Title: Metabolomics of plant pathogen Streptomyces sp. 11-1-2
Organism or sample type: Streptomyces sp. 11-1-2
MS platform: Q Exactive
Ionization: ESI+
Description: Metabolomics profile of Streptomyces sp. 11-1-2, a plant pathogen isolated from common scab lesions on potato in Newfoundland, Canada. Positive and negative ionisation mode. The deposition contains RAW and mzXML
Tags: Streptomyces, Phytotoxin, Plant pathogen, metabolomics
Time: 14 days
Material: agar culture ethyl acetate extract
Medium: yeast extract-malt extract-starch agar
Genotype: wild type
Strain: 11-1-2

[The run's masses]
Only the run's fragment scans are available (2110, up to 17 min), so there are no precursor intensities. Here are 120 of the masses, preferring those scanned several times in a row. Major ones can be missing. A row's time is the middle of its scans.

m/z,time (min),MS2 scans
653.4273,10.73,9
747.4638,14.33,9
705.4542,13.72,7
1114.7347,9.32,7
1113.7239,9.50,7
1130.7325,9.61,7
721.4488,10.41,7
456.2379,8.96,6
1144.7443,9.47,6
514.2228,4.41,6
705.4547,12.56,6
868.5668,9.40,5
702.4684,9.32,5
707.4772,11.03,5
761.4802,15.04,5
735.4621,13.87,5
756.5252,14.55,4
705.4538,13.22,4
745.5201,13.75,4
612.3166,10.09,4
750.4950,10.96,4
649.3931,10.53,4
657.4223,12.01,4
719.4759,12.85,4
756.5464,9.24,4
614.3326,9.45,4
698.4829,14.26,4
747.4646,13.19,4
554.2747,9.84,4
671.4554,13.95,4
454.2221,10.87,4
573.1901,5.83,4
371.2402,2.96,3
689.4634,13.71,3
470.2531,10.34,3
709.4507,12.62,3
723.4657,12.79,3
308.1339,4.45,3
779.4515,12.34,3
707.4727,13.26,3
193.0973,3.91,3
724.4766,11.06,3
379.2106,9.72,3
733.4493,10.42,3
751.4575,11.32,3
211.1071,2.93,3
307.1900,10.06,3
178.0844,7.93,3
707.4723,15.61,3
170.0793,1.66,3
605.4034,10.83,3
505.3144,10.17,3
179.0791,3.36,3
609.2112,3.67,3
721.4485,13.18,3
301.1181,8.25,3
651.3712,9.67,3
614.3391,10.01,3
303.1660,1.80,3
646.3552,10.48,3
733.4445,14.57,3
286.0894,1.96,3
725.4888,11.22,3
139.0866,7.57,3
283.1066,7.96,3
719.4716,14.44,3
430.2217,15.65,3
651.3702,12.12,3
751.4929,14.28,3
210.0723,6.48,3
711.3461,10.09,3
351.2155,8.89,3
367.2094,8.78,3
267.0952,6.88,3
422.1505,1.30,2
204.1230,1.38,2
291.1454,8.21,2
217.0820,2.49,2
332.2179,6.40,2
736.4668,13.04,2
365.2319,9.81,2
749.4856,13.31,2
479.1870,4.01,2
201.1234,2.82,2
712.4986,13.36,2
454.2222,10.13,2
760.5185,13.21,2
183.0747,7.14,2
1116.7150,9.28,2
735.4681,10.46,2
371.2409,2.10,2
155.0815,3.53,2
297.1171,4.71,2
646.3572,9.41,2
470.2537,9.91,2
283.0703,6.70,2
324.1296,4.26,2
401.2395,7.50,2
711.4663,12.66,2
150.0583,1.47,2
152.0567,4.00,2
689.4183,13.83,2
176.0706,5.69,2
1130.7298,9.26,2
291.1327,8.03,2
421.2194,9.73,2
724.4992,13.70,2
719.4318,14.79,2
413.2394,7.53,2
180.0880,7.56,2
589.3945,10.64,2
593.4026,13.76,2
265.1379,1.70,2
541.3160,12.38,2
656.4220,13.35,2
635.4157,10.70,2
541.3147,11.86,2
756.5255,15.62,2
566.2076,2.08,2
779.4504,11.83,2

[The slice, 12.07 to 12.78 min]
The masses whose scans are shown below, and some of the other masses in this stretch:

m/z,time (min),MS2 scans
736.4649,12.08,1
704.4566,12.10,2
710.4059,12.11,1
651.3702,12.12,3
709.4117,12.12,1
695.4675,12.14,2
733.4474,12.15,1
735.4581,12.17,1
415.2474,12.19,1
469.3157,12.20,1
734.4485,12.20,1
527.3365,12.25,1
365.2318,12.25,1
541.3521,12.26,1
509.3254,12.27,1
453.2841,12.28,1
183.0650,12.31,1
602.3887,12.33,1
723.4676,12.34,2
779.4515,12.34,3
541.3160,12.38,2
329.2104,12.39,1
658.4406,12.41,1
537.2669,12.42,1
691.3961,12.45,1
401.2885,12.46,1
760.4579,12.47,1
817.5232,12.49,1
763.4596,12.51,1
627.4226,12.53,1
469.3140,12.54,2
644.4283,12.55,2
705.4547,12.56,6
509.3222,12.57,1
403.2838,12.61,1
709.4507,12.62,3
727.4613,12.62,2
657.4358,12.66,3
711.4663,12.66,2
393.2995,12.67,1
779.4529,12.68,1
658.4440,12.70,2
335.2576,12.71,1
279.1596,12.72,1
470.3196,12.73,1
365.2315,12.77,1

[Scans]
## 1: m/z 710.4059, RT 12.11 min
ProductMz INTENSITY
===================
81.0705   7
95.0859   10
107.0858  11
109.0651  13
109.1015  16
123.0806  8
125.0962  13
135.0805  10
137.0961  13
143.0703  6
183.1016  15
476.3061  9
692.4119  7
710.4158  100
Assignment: Fragments with one fitting formula: 137.0961 C9H13O+, 125.0962 C8H13O+, 109.1015 C8H13+, 109.0651 C7H9O+, 107.0858 C8H11+. Tentative formulas, best first: C44H56NO7+ 0.23.

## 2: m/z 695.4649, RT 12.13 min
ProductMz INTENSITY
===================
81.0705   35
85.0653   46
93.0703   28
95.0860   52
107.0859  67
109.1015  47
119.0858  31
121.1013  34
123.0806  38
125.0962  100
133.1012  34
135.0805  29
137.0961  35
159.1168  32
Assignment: Fragments with one fitting formula: 125.0962 C8H13O+, 109.1015 C8H13+, 107.0859 C8H11+, 95.0860 C7H11+, 85.0653 C5H9O+. Tentative formulas, best first: C39H68O8P+ 0.74; C46H63O5+ 0.22. Top candidate: [M+H]+ of C39H67O8P.

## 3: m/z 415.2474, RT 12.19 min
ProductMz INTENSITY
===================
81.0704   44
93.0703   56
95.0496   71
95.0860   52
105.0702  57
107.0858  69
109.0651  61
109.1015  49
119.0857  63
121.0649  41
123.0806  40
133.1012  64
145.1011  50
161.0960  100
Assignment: The ion is C25H35O5+.

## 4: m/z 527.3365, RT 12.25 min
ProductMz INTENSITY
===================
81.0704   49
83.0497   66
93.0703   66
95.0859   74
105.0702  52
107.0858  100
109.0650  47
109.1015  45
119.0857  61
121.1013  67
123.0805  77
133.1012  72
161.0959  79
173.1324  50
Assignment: Best ion formula, uncertain: C32H47O6+.

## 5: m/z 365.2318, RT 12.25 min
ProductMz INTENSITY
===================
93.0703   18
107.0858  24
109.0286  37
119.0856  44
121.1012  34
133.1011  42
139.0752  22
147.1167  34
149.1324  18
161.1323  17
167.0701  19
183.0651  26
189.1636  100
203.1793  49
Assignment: Likely formula C21H32O5 ([M+H]+, ion C21H33O5+).

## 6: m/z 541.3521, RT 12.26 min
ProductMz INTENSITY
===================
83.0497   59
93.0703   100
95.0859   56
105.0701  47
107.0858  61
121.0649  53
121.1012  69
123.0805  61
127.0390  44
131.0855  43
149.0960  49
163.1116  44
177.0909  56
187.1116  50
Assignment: Likely formula C33H48O6 ([M+H]+, ion C33H49O6+).
Possible structures for C33H48O6 [M+H]+ (probability):
15% Leptomycin, CCC(C=CC1OC(=O)C=CC1C)=CC(C)CC=CC(C)=CC(C)C(=O)C(C)C(O)C(C)CC(C)=CC(=O)O
85% none of these

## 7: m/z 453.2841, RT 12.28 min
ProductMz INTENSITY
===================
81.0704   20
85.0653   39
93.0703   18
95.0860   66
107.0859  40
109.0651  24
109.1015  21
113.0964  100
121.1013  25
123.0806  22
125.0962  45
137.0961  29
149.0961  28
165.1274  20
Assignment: Best ion formula, uncertain: C25H41O7+.

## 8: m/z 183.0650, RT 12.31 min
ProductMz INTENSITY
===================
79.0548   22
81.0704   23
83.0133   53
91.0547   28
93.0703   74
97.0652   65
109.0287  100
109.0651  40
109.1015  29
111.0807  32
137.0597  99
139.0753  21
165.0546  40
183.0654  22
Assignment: The ion is C9H11O4+.

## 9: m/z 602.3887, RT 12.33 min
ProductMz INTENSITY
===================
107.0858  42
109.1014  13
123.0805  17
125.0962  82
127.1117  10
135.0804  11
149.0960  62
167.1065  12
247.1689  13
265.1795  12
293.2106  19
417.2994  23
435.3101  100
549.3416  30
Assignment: Fragments with one fitting formula: 149.0960 C10H13O+, 125.0962 C8H13O+, 123.0805 C8H11O+, 109.1014 C8H13+, 107.0858 C8H11+. Tentative formulas, best first: C31H56NO10+ 0.33.

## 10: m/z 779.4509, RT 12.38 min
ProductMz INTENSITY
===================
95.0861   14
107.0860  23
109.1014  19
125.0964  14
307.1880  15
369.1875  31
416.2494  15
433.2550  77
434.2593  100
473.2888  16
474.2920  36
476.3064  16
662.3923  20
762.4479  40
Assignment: Fragments with one fitting formula: 125.0964 C8H13O+, 109.1014 C8H13+, 107.0860 C8H11+, 95.0861 C7H11+.

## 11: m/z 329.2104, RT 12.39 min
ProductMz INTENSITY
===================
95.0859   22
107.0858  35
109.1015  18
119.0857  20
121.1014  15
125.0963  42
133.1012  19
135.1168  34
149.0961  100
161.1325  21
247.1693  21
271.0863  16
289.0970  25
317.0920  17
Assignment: Best ion formula, uncertain: C21H29O3+.

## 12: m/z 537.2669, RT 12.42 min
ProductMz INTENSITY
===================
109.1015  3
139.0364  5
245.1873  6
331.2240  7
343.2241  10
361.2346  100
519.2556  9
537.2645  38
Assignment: Likely formula C26H42O10 ([M+Na]+, ion C26H42NaO10+).

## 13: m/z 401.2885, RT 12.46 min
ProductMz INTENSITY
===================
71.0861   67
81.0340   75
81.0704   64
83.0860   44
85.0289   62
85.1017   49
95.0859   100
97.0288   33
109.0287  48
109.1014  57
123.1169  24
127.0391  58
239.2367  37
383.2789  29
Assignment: The ion is C22H41O6+.

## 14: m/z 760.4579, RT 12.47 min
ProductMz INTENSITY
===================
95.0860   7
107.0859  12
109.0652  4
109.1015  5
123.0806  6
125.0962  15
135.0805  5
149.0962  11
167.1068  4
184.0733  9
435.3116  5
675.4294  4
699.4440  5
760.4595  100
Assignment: Fragments with one fitting formula: 149.0962 C10H13O+, 125.0962 C8H13O+, 123.0806 C8H11O+, 107.0859 C8H11+, 95.0860 C7H11+.

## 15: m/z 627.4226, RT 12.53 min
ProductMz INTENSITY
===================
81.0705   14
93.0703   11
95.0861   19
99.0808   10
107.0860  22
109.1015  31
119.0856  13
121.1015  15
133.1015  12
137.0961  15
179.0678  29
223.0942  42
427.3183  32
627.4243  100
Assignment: Fragments with one fitting formula: 137.0961 C9H13O+, 121.1015 C9H13+, 109.1015 C8H13+, 107.0860 C8H11+, 95.0861 C7H11+. Tentative formulas, best first: C36H60NaO7+ 0.22.

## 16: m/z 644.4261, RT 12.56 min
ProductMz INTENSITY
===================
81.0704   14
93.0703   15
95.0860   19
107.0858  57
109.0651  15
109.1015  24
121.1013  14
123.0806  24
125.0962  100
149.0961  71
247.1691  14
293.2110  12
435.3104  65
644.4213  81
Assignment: Fragments with one fitting formula: 149.0961 C10H13O+, 125.0962 C8H13O+, 123.0806 C8H11O+, 109.1015 C8H13+, 107.0858 C8H11+. Tentative formulas, best first: C32H64NNaO8P+ 0.28.

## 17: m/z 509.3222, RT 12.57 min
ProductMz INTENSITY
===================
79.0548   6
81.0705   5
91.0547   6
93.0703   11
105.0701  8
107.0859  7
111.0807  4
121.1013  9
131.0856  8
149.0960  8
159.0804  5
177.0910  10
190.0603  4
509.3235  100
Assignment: Fragments with one fitting formula: 149.0960 C10H13O+, 131.0856 C10H11+, 121.1013 C9H13+, 105.0701 C8H9+, 93.0703 C7H9+. Tentative formulas, best first: C27H45N2O7+ 0.43.

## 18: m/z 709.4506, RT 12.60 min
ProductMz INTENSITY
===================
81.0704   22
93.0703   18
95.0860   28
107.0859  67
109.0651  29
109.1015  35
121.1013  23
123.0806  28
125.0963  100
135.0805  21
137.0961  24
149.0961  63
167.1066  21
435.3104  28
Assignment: Fragments with one fitting formula: 149.0961 C10H13O+, 125.0963 C8H13O+, 109.1015 C8H13+, 109.0651 C7H9O+, 107.0859 C8H11+. Tentative formulas, best first: C39H65O11+ 0.33.

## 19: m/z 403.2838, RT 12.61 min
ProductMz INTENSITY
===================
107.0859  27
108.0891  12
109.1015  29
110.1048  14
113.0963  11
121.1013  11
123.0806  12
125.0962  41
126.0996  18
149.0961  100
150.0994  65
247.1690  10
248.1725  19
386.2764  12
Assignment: Best ion formula, uncertain: C25H39O4+.

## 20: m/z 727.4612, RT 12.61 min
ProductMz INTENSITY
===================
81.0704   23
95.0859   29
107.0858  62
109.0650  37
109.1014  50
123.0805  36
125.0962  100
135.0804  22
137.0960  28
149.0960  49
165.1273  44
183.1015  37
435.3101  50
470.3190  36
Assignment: Fragments with one fitting formula: 165.1273 C11H17O+, 149.0960 C10H13O+, 125.0962 C8H13O+, 109.1014 C8H13+, 107.0858 C8H11+. Tentative formulas, best first: C39H67O12+ 0.36.

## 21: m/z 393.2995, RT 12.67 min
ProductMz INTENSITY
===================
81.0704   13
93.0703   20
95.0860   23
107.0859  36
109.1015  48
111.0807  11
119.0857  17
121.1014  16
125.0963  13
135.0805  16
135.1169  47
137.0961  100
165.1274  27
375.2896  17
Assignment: The ion is C24H41O4+.

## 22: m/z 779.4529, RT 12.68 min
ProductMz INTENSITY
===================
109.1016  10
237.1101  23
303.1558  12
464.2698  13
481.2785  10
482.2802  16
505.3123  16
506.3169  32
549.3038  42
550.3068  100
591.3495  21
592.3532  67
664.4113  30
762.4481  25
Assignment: Fragments with one fitting formula: 109.1016 C8H13+.

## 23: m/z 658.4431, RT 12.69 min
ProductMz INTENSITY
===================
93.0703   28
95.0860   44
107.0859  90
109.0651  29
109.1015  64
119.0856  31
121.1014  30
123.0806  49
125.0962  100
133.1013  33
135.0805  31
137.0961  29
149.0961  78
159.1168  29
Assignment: Fragments with one fitting formula: 149.0961 C10H13O+, 125.0962 C8H13O+, 123.0806 C8H11O+, 109.1015 C8H13+, 107.0859 C8H11+. Tentative formulas, best first: C35H65NO8P+ 0.31.

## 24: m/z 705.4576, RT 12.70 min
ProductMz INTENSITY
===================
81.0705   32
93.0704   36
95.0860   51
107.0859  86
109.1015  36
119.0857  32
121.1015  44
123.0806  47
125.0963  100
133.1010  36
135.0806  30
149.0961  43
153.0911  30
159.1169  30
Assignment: Best ion formula, uncertain: C40H65O10+.

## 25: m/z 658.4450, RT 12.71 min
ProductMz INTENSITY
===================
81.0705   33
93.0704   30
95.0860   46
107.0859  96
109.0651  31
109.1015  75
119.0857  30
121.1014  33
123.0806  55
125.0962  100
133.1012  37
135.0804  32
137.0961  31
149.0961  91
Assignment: Fragments with one fitting formula: 149.0961 C10H13O+, 125.0962 C8H13O+, 123.0806 C8H11O+, 109.1015 C8H13+, 107.0859 C8H11+. Tentative formulas, best first: C35H65NO8P+ 0.30.

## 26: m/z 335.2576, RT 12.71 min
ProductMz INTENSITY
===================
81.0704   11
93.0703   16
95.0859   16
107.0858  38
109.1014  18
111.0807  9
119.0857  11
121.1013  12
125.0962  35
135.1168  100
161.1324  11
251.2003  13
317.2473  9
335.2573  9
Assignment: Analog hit: FA 18:3;O | [M+H-H2O]+ | delta +58.0419 | +C3H6O. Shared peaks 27, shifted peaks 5. Ion formula C21H35O3+. The formula is firmer than the structure.

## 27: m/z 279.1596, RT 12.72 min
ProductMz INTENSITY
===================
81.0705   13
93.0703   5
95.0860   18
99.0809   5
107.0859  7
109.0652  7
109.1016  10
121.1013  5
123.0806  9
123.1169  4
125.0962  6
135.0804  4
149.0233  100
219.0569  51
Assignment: Fragments with one fitting formula: 123.0806 C8H11O+, 109.1016 C8H13+, 107.0859 C8H11+, 95.0860 C7H11+, 81.0705 C6H9+.

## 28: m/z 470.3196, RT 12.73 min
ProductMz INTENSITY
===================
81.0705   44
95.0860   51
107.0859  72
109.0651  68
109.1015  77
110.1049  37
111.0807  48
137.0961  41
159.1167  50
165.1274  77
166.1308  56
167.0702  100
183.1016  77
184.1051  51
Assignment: Fragments with one fitting formula: 165.1274 C11H17O+, 109.1015 C8H13+, 109.0651 C7H9O+, 107.0859 C8H11+, 95.0860 C7H11+.

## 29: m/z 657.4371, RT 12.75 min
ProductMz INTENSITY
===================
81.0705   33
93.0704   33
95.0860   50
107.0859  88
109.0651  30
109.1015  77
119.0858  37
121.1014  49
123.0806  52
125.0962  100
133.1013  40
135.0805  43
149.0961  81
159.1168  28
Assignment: [M+H]+ of C39H60O8; a weak lead is C=CC=CCCC1OC2CCC3(C)OC4C(O)CC5(C)OC(CCC=C(C)C(C)=CC=O)C(C)CC5OC4CC3OC2CCC1(C)O or something close to it.
Possible structures for C39H60O8 [M+H]+ (probability):
21% C=CC=CCCC1OC2CCC3(C)OC4C(O)CC5(C)OC(CCC=C(C)C(C)=CC=O)C(C)CC5OC4CC3OC2CCC1(C)O
10% C=CC=CCCC1CC(C)(O)CC2OC3CC4OC5CC(C)C(CCC=C(C)C(C)=CC=O)OC5(C)CC(O)C4OC3(C)CCC2O1
69% none of these

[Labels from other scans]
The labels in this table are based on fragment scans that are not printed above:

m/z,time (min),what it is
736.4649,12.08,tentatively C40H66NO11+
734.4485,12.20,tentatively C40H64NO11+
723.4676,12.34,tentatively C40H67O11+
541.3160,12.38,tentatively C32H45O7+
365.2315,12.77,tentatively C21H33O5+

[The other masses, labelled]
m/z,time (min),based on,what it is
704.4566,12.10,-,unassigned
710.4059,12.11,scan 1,unassigned
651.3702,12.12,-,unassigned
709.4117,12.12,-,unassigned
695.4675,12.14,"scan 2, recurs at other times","unassigned (perhaps background, or a peak's tail)"
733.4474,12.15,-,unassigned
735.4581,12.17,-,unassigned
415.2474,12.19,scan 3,C25H35O5+
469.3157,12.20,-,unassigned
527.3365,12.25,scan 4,tentatively C32H47O6+
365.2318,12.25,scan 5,probably C21H32O5 [M+H]+
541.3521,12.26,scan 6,probably C33H48O6 [M+H]+
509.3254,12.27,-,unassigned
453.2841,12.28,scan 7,tentatively C25H41O7+
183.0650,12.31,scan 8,C9H11O4+
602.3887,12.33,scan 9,unassigned
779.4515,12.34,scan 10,unassigned
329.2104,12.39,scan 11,tentatively C21H29O3+
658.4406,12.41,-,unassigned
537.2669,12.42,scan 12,probably C26H42O10 [M+Na]+
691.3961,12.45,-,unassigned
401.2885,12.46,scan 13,C22H41O6+
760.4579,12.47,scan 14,unassigned
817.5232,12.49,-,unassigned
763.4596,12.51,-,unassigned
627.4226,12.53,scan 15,unassigned
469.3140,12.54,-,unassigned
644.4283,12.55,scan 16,unassigned
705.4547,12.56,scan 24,tentatively C40H65O10+
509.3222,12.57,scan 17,unassigned
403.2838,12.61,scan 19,tentatively C25H39O4+
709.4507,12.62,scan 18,unassigned
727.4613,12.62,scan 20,unassigned
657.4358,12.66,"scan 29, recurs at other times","tentatively C=CC=CCCC1OC2CCC3(C)OC4C(O)CC5(C)OC(CCC=C(C)C(C)=CC=O)C(C)CC5OC4CC3OC2CCC1(C)O or an isomer, C39H60O8 [M+H]+ (perhaps background, or a peak's tail)"
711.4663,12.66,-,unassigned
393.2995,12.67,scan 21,C24H41O4+
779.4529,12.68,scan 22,unassigned
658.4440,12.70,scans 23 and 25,unassigned
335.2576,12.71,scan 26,C21H35O3+
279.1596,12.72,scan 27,unassigned
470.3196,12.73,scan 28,unassigned